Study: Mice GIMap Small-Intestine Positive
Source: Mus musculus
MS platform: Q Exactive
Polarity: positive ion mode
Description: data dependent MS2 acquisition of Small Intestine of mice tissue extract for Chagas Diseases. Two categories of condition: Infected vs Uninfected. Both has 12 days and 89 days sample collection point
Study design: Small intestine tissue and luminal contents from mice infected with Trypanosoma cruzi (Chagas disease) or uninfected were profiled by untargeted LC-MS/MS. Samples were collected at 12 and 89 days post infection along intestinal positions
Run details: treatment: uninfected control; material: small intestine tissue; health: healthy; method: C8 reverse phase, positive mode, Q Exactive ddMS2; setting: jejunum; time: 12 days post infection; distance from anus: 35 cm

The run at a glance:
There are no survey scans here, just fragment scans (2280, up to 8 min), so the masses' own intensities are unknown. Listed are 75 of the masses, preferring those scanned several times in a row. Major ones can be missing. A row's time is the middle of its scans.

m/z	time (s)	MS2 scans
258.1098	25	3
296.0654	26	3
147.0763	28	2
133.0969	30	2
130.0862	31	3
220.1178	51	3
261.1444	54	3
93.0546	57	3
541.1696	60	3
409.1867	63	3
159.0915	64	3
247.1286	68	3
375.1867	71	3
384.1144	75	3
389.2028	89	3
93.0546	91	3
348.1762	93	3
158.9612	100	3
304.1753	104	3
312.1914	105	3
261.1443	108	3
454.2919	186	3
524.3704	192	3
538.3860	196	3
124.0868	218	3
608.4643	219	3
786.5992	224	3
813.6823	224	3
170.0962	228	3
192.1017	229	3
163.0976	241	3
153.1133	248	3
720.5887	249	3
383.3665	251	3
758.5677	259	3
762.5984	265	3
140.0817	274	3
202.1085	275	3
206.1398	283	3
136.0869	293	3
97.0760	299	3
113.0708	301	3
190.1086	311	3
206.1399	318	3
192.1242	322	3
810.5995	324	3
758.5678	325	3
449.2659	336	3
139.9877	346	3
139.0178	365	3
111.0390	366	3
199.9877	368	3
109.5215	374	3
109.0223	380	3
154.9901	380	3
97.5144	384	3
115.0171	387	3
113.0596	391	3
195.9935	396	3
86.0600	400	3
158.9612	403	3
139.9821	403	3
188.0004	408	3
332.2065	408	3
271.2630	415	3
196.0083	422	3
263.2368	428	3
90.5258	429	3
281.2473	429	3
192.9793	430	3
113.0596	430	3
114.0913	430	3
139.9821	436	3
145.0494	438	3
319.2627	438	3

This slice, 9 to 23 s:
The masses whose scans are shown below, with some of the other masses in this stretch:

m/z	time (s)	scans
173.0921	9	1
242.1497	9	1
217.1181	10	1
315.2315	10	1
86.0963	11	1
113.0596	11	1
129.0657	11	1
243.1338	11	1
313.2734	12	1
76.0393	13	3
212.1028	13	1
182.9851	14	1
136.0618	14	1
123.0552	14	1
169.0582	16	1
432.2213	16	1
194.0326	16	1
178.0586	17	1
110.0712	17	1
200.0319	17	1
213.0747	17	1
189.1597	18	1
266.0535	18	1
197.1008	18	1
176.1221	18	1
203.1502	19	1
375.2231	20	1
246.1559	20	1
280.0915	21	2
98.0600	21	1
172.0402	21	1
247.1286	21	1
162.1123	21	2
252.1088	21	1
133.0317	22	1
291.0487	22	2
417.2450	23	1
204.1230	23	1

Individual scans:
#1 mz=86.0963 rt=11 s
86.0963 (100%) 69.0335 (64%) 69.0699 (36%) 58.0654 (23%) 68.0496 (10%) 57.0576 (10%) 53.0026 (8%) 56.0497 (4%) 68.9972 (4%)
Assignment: Ion C5H12N+, likely [M+H]+ of C5H11N; structure open.

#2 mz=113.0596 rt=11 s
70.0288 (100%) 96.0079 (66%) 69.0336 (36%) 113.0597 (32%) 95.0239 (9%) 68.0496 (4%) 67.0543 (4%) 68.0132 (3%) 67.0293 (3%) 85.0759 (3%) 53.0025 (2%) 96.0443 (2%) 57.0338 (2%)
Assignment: Ion C6H9O2+, likely [M+H]+ of C6H8O2; structure open.

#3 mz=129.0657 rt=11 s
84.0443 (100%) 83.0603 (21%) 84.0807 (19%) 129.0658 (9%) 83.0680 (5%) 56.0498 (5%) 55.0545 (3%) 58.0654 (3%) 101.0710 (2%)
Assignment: [M+H-H2O]+ of C5H10N2O3; probably Glutamine, NC(=O)CCC(N)C(=O)O or a near isomer. Estimated probability 0.82.
Peak formulas, by exact mass: 129.0658 C5H9N2O2+ (precursor) | 84.0443 C4H6NO+ | 83.0603 C4H7N2+ | 56.0498 C3H6N+
Candidates for C5H10N2O3 [M+H-H2O]+, with the chance of each: Glutamine, NC(=O)CCC(N)C(=O)O, p=0.48 | none of these, p=0.52

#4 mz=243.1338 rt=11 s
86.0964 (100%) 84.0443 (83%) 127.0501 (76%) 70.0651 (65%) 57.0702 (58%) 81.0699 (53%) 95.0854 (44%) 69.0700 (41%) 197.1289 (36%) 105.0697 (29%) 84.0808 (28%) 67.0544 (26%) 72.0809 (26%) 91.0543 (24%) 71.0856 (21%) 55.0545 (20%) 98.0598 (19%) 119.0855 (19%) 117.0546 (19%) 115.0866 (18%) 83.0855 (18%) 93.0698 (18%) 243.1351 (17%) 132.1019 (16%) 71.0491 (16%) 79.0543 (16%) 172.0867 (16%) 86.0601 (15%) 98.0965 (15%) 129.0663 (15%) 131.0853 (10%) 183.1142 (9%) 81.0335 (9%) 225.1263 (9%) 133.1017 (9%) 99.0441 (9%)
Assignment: Ion C11H19N2O4+, likely [M+H]+ of C11H18N2O4; structure open. Estimated probability 0.82.
Peak formulas, by exact mass: 243.1351 C11H19N2O4+ (precursor) | 197.1289 C10H17N2O2+ | 133.1017 C10H13+ | 132.1019 C6H14NO2+ | 131.0853 C10H11+ | 129.0663 C5H9N2O2+ | 127.0501 C5H7N2O2+ | 119.0855 C9H11+ | 117.0546 C5H9O3+ | 115.0866 C5H11N2O+ | 105.0697 C8H9+ | 99.0441 C5H7O2+ | 98.0965 C6H12N+ | 98.0598 C5H8NO+ | 95.0854 C7H11+ | 93.0698 C7H9+ | 91.0543 C7H7+ | 86.0964 C5H12N+ | 86.0601 C4H8NO+ | 84.0808 C5H10N+ | 84.0443 C4H6NO+ | 83.0855 C6H11+ | 81.0699 C6H9+ | 81.0335 C5H5O+ | 79.0543 C6H7+ | 72.0809 C4H10N+ | 71.0856 C5H11+ | 71.0491 C4H7O+ | 70.0651 C4H8N+ | 69.0700 C5H9+ | 67.0544 C5H7+ | 57.0702 C4H9+ | 55.0545 C4H7+
Candidates for C11H18N2O4 [M+H]+, with the chance of each: CC(C)CC1NC(=O)C(CCC(=O)O)NC1=O, p=0.06 | Pyroglutamylleucine, CC(C)CC(NC(=O)C1CCC(=O)N1)C(=O)O, p=0.04 | 3-(5-butan-2-yl-3,6-dioxopiperazin-2-yl)propanoic acid, CCC(C)C1NC(=O)C(CCC(=O)O)NC1=O, p=0.03 | none of these, p=0.87

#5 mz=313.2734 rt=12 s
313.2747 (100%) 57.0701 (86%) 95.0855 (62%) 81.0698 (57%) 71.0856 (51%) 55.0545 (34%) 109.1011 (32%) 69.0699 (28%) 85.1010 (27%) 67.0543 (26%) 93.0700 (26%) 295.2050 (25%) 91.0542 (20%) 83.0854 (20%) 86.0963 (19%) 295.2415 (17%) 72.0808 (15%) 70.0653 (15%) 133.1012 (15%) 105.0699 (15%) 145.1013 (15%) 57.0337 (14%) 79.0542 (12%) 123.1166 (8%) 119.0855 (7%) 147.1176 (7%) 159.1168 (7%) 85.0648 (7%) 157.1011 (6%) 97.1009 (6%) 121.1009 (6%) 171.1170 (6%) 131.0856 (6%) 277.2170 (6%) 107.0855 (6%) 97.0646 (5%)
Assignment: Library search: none. No formula scored well. Small ions: 123.1166 C9H15+, 109.1011 C8H13+, 107.0855 C8H11+, 105.0699 C8H9+, 97.1009 C7H13+, 97.0646 C6H9O+, 95.0855 C7H11+, 93.0700 C7H9+, 91.0542 C7H7+, 86.0963 C5H12N+, 85.1010 C6H13+, 85.0648 C5H9O+, 83.0854 C6H11+, 81.0698 C6H9+, 79.0542 C6H7+, 72.0808 C4H10N+, 71.0856 C5H11+, 70.0653 C4H8N+, 69.0699 C5H9+, 67.0543 C5H7+, 57.0701 C4H9+, 57.0337 C3H5O+, 55.0545 C4H7+. Possible markers: 91.0542 (benzyl or tropylium), 86.0963 (leucine or isoleucine immonium), 70.0653 (proline immonium).

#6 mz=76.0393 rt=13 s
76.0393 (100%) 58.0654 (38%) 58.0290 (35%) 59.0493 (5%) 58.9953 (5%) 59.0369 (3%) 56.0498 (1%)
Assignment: Ion C2H6NO2+, likely [M+H]+ of C2H5NO2; structure open.

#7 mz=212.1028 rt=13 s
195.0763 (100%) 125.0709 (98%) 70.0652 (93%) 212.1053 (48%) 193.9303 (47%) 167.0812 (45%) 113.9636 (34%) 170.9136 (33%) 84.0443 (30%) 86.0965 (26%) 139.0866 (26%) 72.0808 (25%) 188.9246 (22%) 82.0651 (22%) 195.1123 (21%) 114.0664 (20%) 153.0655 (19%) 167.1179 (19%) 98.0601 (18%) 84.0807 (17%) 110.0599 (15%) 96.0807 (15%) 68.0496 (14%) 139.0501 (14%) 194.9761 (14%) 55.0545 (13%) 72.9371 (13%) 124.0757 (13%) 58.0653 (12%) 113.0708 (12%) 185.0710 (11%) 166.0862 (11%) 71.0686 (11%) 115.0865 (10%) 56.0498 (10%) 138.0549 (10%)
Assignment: The ion is C9H14N3O3+. Estimated probability 0.98.
Peak formulas, by exact mass: 212.1053 C9H14N3O3+ (precursor) | 195.0763 C9H11N2O3+ | 167.0812 C8H11N2O2+ | 153.0655 C7H9N2O2+ | 139.0866 C7H11N2O+ | 139.0501 C6H7N2O2+ | 138.0549 C7H8NO2+ | 125.0709 C6H9N2O+ | 124.0757 C7H10NO+ | 115.0865 C5H11N2O+ | 114.0664 C4H8N3O+ | 113.0708 C5H9N2O+ | 110.0599 C6H8NO+ | 98.0601 C5H8NO+ | 96.0807 C6H10N+ | 86.0965 C5H12N+ | 84.0807 C5H10N+ | 84.0443 C4H6NO+ | 82.0651 C5H8N+ | 72.0808 C4H10N+ | 70.0652 C4H8N+ | 68.0496 C4H6N+ | 58.0653 C3H8N+ | 56.0498 C3H6N+ | 55.0545 C4H7+

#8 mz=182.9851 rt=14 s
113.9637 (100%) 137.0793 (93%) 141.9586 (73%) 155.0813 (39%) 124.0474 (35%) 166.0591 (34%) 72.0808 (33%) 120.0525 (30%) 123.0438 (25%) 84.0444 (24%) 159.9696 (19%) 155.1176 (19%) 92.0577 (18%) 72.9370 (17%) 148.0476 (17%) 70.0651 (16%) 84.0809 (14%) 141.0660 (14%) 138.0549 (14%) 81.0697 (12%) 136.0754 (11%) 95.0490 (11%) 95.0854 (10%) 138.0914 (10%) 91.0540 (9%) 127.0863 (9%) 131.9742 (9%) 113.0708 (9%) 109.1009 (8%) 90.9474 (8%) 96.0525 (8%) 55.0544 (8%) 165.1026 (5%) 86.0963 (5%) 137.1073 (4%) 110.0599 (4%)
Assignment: Likely inorganic or metal-containing ion. A better scan would help confirm this. Estimated probability 0.78.

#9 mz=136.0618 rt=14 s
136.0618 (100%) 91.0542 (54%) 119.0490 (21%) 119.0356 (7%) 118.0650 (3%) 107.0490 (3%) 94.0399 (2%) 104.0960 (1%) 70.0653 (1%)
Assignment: The ion is C5H6N5+.

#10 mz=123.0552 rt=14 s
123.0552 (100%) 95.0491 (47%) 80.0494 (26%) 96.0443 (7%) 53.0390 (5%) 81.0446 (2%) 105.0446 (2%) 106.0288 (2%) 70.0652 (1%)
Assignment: Nicotinamide, NC(=O)c1cccnc1; C6H6N2O, [M+H]+. No standard was run.

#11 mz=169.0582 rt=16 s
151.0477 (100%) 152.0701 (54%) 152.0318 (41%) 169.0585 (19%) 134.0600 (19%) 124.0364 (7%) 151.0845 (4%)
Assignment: Tentatively Glutamine, NC(=O)CCC(N)C(=O)O (C5H10N2O3, [M+Na]+). Estimated probability 0.68. Class: Carboxylic acids and derivatives.
Peak formulas, by exact mass: 169.0585 C5H10N2NaO3+ (precursor) | 152.0318 C5H7NNaO3+ | 151.0477 C5H8N2NaO2+ | 124.0364 C4H7NNaO2+
Candidates for C5H10N2O3 [M+Na]+, with the chance of each: Glutamine, NC(=O)CCC(N)C(=O)O, p=0.68 | none of these, p=0.32

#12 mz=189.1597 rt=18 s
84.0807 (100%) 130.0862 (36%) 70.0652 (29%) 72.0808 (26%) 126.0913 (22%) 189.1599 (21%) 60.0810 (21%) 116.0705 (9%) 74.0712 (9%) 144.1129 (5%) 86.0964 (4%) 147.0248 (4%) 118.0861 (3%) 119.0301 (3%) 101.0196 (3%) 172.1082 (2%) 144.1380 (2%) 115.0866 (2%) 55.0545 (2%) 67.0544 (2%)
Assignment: C9H20N2O2, [M+H]+: Nepsilon,nepsilon,nepsilon-trimethyllysine or an isomer (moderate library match). C[N+](C)(C)CCCCC(N)C(=O)[O-].
Peak formulas, by exact mass: 189.1599 C9H21N2O2+ (precursor) | 144.1380 C8H18NO+ | 130.0862 C6H12NO2+ | 86.0964 C5H12N+ | 84.0807 C5H10N+ | 67.0544 C5H7+ | 60.0810 C3H10N+

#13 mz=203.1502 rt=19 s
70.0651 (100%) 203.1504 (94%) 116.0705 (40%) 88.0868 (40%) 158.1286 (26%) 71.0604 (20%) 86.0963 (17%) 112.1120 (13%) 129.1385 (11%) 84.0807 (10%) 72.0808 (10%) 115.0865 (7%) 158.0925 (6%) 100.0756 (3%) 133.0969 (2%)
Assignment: Ion C8H19N4O2+, likely [M+H]+ of C8H18N4O2; structure open. Estimated probability 0.99.
Peak formulas, by exact mass: 203.1504 C8H19N4O2+ (precursor) | 158.1286 C7H16N3O+ | 158.0925 C6H12N3O2+ | 129.1385 C7H17N2+ | 116.0705 C5H10NO2+ | 115.0865 C5H11N2O+ | 112.1120 C7H14N+ | 88.0868 C3H10N3+ | 86.0963 C5H12N+ | 84.0807 C5H10N+ | 72.0808 C4H10N+ | 71.0604 C3H7N2+ | 70.0651 C4H8N+
Candidates for C8H18N4O2 [M+H]+, with the chance of each: Symmetric dimethylarginine, CN=C(NC)NCCCC(N)C(=O)O, p=0.21 | none of these, p=0.79

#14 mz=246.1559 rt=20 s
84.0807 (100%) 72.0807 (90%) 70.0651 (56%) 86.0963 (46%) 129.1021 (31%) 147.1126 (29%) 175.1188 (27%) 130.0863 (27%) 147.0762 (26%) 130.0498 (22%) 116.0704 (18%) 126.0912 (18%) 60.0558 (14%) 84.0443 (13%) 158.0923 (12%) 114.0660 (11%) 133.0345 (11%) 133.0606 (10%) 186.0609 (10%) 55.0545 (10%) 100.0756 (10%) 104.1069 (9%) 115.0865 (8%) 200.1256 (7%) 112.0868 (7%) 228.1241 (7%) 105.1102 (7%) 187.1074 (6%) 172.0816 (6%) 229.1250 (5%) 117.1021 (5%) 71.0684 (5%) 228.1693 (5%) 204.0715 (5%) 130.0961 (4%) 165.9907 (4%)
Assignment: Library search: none. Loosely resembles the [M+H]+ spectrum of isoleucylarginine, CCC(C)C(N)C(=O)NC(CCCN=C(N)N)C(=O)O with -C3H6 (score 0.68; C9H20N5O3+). Candidate ion formulas, none certain: C9H20N5O3+, score 0.40. Small ions: 158.0923 C6H12N3O2+, 147.1126 C6H15N2O2+, 147.0762 C5H11N2O3+, 129.1021 C6H13N2O+, 126.0912 C7H12NO+, 115.0865 C5H11N2O+, 114.0660 C4H8N3O+, 112.0868 C5H10N3+, 104.1069 C5H14NO+, 100.0756 C5H10NO+, 86.0963 C5H12N+, 84.0807 C5H10N+, 84.0443 C4H6NO+, 72.0807 C4H10N+, 70.0651 C4H8N+. Possible markers: 86.0963 (leucine or isoleucine immonium), 84.0807 (lysine or pipecolate immonium), 70.0651 (proline immonium).

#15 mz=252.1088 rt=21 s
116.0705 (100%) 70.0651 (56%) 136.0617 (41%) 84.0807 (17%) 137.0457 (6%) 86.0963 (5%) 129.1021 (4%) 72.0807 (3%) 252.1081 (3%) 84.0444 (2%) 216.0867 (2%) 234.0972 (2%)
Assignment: Ion C10H14N5O3+, likely [M+H]+ of C10H13N5O3; structure open. Estimated probability 0.93.
Peak formulas, by exact mass: 252.1081 C10H14N5O3+ (precursor) | 137.0457 C5H5N4O+ | 136.0617 C5H6N5+ | 116.0705 C5H10NO2+ | 84.0807 C5H10N+ | 70.0651 C4H8N+

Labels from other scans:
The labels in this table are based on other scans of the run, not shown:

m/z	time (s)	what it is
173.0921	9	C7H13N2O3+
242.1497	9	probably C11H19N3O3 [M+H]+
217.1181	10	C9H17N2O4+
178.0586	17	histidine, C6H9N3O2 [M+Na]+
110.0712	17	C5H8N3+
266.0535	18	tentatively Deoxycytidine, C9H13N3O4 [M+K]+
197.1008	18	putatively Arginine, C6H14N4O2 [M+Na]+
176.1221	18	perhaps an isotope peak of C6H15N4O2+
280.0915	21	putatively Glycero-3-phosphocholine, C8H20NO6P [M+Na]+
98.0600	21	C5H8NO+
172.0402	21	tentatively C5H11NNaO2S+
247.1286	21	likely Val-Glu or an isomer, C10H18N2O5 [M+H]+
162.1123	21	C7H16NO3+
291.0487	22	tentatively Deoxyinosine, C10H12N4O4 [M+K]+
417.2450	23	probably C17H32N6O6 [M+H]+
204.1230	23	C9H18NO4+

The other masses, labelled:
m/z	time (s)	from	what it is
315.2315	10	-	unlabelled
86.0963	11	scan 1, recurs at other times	probably C5H11N [M+H]+ (perhaps background, or a peak's tail)
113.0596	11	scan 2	probably C6H8O2 [M+H]+
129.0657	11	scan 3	likely Glutamine or an isomer, C5H10N2O3 [M+H-H2O]+
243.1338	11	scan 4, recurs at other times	probably C11H18N2O4 [M+H]+ (perhaps background, or a peak's tail)
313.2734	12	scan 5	unlabelled
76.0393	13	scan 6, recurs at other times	probably C2H5NO2 [M+H]+ (perhaps background, or a peak's tail)
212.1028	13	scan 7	C9H14N3O3+
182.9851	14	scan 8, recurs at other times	probably an inorganic or metal-containing ion (perhaps background, or a peak's tail)
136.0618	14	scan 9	probably C5H6N5+
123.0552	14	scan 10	likely Nicotinamide, C6H6N2O [M+H]+
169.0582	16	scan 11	tentatively Glutamine, C5H10N2O3 [M+Na]+
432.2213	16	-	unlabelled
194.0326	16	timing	probably [M+K]+ of the molecule that gives 178.0586 (histidine)
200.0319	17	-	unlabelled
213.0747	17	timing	probably [M+K]+ of the molecule that gives 197.1008 (putatively Arginine)
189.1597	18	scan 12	tentatively Nepsilon,nepsilon,nepsilon-trimethyllysine or an isomer, C9H20N2O2 [M+H]+
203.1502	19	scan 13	probably C8H18N4O2 [M+H]+
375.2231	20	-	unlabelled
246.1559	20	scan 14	unlabelled
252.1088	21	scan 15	probably C10H13N5O3 [M+H]+
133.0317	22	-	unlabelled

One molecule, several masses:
- At 17 s, 2 masses probably come from one molecule, histidine (C6H9N3O2): 178.0586 [M+Na]+ and 194.0326 [M+K]+.
- At 18 s, 2 masses probably come from one molecule, putatively Arginine (C6H14N4O2): 197.1008 [M+Na]+ and 213.0747 [M+K]+.